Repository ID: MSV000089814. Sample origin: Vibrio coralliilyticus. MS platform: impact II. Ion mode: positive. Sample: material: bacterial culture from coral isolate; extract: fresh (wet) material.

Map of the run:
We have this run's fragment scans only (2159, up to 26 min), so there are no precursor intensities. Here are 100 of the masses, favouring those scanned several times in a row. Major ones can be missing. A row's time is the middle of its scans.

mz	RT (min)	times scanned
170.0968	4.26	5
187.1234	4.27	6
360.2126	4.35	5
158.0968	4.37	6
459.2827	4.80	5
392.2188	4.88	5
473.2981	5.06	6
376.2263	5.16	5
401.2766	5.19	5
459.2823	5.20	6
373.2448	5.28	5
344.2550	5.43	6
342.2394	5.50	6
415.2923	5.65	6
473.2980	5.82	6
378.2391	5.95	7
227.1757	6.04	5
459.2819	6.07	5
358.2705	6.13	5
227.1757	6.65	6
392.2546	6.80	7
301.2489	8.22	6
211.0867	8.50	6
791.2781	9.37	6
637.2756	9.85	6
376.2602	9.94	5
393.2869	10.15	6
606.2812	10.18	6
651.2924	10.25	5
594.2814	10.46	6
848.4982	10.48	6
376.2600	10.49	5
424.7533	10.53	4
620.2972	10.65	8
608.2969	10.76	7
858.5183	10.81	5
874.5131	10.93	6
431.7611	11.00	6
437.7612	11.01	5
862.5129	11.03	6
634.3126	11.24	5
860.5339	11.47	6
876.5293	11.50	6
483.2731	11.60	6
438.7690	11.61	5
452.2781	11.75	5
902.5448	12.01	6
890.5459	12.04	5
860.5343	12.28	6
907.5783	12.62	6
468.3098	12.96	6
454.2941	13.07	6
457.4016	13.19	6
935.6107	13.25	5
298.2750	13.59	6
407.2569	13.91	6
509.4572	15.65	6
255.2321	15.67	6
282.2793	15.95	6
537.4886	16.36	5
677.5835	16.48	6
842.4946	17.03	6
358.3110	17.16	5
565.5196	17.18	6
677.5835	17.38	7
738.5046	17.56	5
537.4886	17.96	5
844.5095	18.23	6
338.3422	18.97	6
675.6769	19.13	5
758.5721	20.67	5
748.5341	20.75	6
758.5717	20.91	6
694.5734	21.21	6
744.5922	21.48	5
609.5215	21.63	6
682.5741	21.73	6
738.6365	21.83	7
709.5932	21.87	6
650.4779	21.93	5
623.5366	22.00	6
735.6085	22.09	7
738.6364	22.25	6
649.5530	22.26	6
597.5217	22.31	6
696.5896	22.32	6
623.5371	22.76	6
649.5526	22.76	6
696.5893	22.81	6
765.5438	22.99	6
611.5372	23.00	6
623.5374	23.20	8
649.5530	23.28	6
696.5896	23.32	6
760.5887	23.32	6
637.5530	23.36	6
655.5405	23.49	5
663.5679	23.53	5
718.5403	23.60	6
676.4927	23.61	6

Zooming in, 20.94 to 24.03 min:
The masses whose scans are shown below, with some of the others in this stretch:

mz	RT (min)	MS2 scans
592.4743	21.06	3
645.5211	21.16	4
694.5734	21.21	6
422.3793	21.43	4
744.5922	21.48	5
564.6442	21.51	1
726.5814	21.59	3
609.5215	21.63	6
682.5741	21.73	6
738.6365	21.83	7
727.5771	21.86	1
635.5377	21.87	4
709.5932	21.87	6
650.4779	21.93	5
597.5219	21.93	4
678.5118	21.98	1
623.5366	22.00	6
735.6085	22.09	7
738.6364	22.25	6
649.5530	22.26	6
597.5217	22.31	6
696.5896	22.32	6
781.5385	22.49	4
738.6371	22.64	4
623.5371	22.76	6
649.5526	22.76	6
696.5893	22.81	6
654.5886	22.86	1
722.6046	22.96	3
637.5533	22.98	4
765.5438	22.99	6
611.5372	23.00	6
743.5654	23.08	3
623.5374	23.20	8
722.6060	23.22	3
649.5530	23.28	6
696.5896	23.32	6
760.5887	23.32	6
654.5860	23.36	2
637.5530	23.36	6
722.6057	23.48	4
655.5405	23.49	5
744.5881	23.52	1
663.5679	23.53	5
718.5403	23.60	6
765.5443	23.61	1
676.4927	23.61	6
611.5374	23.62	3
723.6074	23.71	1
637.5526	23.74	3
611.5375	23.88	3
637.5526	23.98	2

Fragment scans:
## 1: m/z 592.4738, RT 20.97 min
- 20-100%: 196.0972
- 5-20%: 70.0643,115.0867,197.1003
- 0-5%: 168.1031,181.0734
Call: Low-mass fragments fit 115.0867 C5H11N2O+, 70.0643 C4H8N+.

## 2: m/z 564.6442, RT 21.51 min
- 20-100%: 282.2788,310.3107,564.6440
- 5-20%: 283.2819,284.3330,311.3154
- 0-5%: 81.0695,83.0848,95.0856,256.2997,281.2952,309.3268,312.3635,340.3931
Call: Low-mass fragments fit 95.0856 C7H11+, 83.0848 C6H11+, 81.0695 C6H9+.

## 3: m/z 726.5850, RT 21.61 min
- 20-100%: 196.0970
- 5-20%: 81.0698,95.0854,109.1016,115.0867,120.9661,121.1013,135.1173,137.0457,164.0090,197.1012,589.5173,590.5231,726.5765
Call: Low-mass fragments fit 135.1173 C10H15+, 121.1013 C9H13+, 115.0867 C5H11N2O+, 109.1016 C8H13+, 95.0854 C7H11+, 81.0698 C6H9+.

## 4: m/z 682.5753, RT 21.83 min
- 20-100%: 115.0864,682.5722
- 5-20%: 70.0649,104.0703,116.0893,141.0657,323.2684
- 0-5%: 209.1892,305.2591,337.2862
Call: Low-mass fragments fit 141.0657 C6H9N2O2+, 115.0864 C5H11N2O+, 104.0703 C4H10NO2+, 70.0649 C4H8N+. Often a marker: 70.0649 (proline immonium); isomers are possible.

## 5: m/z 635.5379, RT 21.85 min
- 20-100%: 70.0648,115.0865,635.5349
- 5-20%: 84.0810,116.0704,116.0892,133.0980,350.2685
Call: Best ion formula, uncertain: C38H71N2O5+.
Ranked candidates for C38H70N2O5 [M+H]+:
- CCCCCC=CCC=CCCCCCCCCCCCC(=O)OC(CCCC)CCCCCC(=O)NC(CCCN)C(=O)O, p=6%
- CCCCCCC=CCC=CCCCCCCCC(=O)OC(CCCCCC)CCCCCCC(=O)NC(CCCN)C(=O)O, p=4%
- CCCCCC=CCC=CCCCCCCCCCC(=O)OC(CCCCCC)CCCCCC(=O)NC(CCCN)C(=O)O, p=4%
- CCCCCCC=CCC=CCCCCCCCCCC(=O)OC(CCCCC)CCCCCC(=O)NC(CCCN)C(=O)O, p=4%
- something else, p=82%
Peak formulas, by exact mass:
- m/z 635.5349 precursor
- m/z 350.2685 C21H36NO3+
- m/z 133.0980 C5H13N2O2+
- m/z 116.0704 C5H10NO2+
- m/z 115.0865 C5H11N2O+
- m/z 84.0810 C5H10N+
- m/z 70.0648 C4H8N+

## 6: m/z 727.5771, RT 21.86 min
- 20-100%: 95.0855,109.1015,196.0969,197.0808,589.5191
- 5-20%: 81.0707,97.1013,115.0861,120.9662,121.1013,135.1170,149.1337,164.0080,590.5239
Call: Low-mass fragments fit 135.1170 C10H15+, 121.1013 C9H13+, 115.0861 C5H11N2O+, 109.1015 C8H13+, 97.1013 C7H13+, 95.0855 C7H11+, 81.0707 C6H9+.

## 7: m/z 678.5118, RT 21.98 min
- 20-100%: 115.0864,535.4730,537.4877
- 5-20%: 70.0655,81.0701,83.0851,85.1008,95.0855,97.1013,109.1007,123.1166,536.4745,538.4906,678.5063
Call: Composition C36H73NO8P+; not identified further.
Peak formulas, by exact mass:
- m/z 678.5063 precursor
- m/z 537.4877 C34H65O4+
- m/z 535.4730 C34H63O4+
- m/z 123.1166 C9H15+
- m/z 109.1007 C8H13+
- m/z 97.1013 C7H13+
- m/z 95.0855 C7H11+
- m/z 85.1008 C6H13+
- m/z 83.0851 C6H11+
- m/z 81.0701 C6H9+
- m/z 70.0655 C4H8N+

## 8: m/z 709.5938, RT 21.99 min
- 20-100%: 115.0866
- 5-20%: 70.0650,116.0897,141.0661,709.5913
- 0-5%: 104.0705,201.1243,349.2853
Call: Low-mass fragments fit 115.0866 C5H11N2O+, 70.0650 C4H8N+. Often a marker: 70.0650 (proline immonium); isomers are possible.

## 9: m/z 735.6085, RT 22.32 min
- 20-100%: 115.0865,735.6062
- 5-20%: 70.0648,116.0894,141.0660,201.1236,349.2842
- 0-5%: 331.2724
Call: Candidate ion formulas, none certain: C40H83N2O9+ 0.32. Low-mass fragments fit 115.0865 C5H11N2O+, 70.0648 C4H8N+.

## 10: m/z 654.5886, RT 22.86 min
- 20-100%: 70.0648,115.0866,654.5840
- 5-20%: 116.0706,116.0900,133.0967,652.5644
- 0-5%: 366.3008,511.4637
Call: Best ion formula, uncertain: C39H77N2O5+. What was isolated is the M+1 isotope of that ion.

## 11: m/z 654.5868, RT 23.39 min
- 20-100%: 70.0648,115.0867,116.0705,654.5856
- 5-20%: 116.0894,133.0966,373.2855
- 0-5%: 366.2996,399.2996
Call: C39H77N2O5+; most likely C39H76N2O5 as [M+H]+. No structure assigned. What was isolated is the M+1 isotope of that ion.

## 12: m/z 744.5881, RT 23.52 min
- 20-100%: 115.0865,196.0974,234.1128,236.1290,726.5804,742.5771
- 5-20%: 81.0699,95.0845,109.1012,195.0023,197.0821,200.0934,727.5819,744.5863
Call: Low-mass fragments fit 115.0865 C5H11N2O+, 109.1012 C8H13+, 81.0699 C6H9+.

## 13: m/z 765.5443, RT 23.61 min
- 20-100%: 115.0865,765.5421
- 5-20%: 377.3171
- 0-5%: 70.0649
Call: Best ion formula, uncertain: C49H74NaO5+. Another ion of the same compound would help confirm this.

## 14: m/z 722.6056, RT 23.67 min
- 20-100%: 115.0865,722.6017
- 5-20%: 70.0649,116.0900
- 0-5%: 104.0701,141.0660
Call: Low-mass fragments fit 115.0865 C5H11N2O+, 70.0649 C4H8N+.

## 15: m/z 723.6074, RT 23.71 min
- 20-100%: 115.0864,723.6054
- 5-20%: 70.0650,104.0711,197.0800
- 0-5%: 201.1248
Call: Low-mass fragments fit 115.0864 C5H11N2O+, 104.0711 C4H10NO2+, 70.0650 C4H8N+.

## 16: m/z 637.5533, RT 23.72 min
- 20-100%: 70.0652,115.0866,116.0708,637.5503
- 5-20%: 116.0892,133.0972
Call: C38H73N2O5+; most likely C38H72N2O5 as [M+H]+. No structure assigned.
Ranked candidates for C38H72N2O5 [M+H]+:
- CCCCCCCCC=CCCCCCCCC(=O)OC(CCCCCCC)CCCCCCC(=O)NC(CCCN)C(=O)O, p=12%
- CCCCCCC=CCCCCCCCC(=O)OC(CCCCCCCC)CCCCCCCC(=O)NC(CCCN)C(=O)O, p=4%
- CCCCCCCCC=CCCCCCCCC(=O)OC(CCCCCCCCCCCC)CC(=O)NC(CCCN)C(=O)O (in silico), p=4%
- CCCCCCCCC=CCCCCCCCCCC(=O)OC(CCCCCC)CCCCCC(=O)NC(CCCN)C(=O)O, p=3%
- something else, p=77%
Peak formulas, by exact mass:
- m/z 637.5503 precursor
- m/z 133.0972 C5H13N2O2+
- m/z 116.0708 C5H10NO2+
- m/z 115.0866 C5H11N2O+
- m/z 70.0652 C4H8N+

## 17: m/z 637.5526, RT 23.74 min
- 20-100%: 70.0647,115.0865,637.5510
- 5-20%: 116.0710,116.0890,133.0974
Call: C38H73N2O5+; most likely C38H72N2O5 as [M+H]+. No structure assigned.
Ranked candidates for C38H72N2O5 [M+H]+:
- CCCCCCCCC=CCCCCCCCC(=O)OC(CCCCCCC)CCCCCCC(=O)NC(CCCN)C(=O)O, p=12%
- CCCCCCC=CCCCCCCCC(=O)OC(CCCCCCCC)CCCCCCCC(=O)NC(CCCN)C(=O)O, p=4%
- CCCCCCCCC=CCCCCCCCC(=O)OC(CCCCCCCCCCCC)CC(=O)NC(CCCN)C(=O)O (in silico), p=4%
- CCCCCCCCC=CCCCCCCCCCC(=O)OC(CCCCCC)CCCCCC(=O)NC(CCCN)C(=O)O, p=3%
- something else, p=77%
Peak formulas, by exact mass:
- m/z 637.5510 precursor
- m/z 133.0974 C5H13N2O2+
- m/z 116.0710 C5H10NO2+
- m/z 115.0865 C5H11N2O+
- m/z 70.0647 C4H8N+

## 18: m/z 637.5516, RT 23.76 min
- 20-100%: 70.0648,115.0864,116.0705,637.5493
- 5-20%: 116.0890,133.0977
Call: C38H73N2O5+; most likely C38H72N2O5 as [M+H]+. No structure assigned.
Ranked candidates for C38H72N2O5 [M+H]+:
- CCCCCCCCC=CCCCCCCCC(=O)OC(CCCCCCC)CCCCCCC(=O)NC(CCCN)C(=O)O, p=12%
- CCCCCCC=CCCCCCCCC(=O)OC(CCCCCCCC)CCCCCCCC(=O)NC(CCCN)C(=O)O, p=4%
- CCCCCCCCC=CCCCCCCCC(=O)OC(CCCCCCCCCCCC)CC(=O)NC(CCCN)C(=O)O (in silico), p=4%
- CCCCCCCCC=CCCCCCCCCCC(=O)OC(CCCCCC)CCCCCC(=O)NC(CCCN)C(=O)O, p=3%
- something else, p=77%
Peak formulas, by exact mass:
- m/z 637.5493 precursor
- m/z 133.0977 C5H13N2O2+
- m/z 116.0705 C5H10NO2+
- m/z 115.0864 C5H11N2O+
- m/z 70.0648 C4H8N+

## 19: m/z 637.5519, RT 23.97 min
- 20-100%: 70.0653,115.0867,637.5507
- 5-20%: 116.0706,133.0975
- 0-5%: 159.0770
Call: C38H73N2O5+; most likely C38H72N2O5 as [M+H]+. No structure assigned.
Ranked candidates for C38H72N2O5 [M+H]+:
- CCCCCCCCC=CCCCCCCCC(=O)OC(CCCCCCC)CCCCCCC(=O)NC(CCCN)C(=O)O, p=12%
- CCCCCCC=CCCCCCCCC(=O)OC(CCCCCCCC)CCCCCCCC(=O)NC(CCCN)C(=O)O, p=4%
- CCCCCCCCC=CCCCCCCCC(=O)OC(CCCCCCCCCCCC)CC(=O)NC(CCCN)C(=O)O (in silico), p=4%
- CCCCCCCCC=CCCCCCCCCCC(=O)OC(CCCCCC)CCCCCC(=O)NC(CCCN)C(=O)O, p=3%
- something else, p=77%
Peak formulas, by exact mass:
- m/z 637.5507 precursor
- m/z 159.0770 C6H11N2O3+
- m/z 133.0975 C5H13N2O2+
- m/z 116.0706 C5H10NO2+
- m/z 115.0867 C5H11N2O+
- m/z 70.0653 C4H8N+

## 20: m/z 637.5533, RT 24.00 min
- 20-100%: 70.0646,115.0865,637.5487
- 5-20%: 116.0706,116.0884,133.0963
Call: C38H73N2O5+; most likely C38H72N2O5 as [M+H]+. No structure assigned.
Ranked candidates for C38H72N2O5 [M+H]+:
- CCCCCCCCC=CCCCCCCCC(=O)OC(CCCCCCC)CCCCCCC(=O)NC(CCCN)C(=O)O, p=12%
- CCCCCCC=CCCCCCCCC(=O)OC(CCCCCCCC)CCCCCCCC(=O)NC(CCCN)C(=O)O, p=4%
- CCCCCCCCC=CCCCCCCCC(=O)OC(CCCCCCCCCCCC)CC(=O)NC(CCCN)C(=O)O (in silico), p=4%
- CCCCCCCCC=CCCCCCCCCCC(=O)OC(CCCCCC)CCCCCC(=O)NC(CCCN)C(=O)O, p=3%
- something else, p=77%
Peak formulas, by exact mass:
- m/z 637.5487 precursor
- m/z 133.0963 C5H13N2O2+
- m/z 116.0706 C5H10NO2+
- m/z 115.0865 C5H11N2O+
- m/z 70.0646 C4H8N+

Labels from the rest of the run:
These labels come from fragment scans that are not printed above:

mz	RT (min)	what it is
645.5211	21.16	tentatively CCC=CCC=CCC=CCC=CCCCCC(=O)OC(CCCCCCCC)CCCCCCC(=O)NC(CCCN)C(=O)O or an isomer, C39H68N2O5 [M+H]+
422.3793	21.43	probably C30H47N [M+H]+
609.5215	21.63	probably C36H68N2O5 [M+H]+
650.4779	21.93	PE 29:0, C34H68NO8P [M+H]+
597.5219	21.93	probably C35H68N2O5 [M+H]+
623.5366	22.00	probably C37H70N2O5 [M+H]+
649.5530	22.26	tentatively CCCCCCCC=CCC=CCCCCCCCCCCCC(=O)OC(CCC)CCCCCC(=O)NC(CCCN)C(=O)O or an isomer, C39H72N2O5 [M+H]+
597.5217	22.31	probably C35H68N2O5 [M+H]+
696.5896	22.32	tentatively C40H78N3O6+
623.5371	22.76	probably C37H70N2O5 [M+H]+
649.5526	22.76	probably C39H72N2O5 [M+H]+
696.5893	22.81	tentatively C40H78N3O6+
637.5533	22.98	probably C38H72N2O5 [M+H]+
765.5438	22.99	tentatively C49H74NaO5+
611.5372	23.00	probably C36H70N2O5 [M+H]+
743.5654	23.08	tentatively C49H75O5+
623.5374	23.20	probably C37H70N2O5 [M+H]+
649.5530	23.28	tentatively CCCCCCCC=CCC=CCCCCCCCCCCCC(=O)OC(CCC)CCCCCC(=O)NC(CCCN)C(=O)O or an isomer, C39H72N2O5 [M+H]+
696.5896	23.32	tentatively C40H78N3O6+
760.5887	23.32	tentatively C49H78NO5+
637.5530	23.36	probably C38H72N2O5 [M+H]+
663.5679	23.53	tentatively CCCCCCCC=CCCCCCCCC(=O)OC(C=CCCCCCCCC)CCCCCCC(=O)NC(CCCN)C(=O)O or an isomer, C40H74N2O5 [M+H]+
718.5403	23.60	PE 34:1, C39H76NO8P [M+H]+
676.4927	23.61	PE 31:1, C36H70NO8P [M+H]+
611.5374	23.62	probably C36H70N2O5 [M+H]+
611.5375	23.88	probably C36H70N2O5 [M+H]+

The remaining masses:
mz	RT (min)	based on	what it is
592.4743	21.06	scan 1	unlabelled
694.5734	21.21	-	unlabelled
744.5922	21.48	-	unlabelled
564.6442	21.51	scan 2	unlabelled
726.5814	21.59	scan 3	unlabelled
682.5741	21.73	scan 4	unlabelled
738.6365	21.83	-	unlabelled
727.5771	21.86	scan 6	unlabelled
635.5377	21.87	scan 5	tentatively C38H71N2O5+
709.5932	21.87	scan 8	unlabelled
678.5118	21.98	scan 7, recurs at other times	C36H73NO8P+ (perhaps background, or a peak's tail)
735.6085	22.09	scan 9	unlabelled
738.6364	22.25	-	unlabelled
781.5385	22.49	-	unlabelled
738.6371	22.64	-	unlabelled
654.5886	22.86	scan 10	perhaps an isotope peak of C39H77N2O5+
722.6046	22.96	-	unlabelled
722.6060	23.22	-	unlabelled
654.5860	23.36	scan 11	perhaps an isotope peak of C39H77N2O5+
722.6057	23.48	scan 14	unlabelled
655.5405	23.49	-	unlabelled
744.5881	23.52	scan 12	unlabelled
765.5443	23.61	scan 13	tentatively C49H74NaO5+
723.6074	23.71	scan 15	unlabelled
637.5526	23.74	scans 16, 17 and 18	probably C38H72N2O5 [M+H]+
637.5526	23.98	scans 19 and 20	probably C38H72N2O5 [M+H]+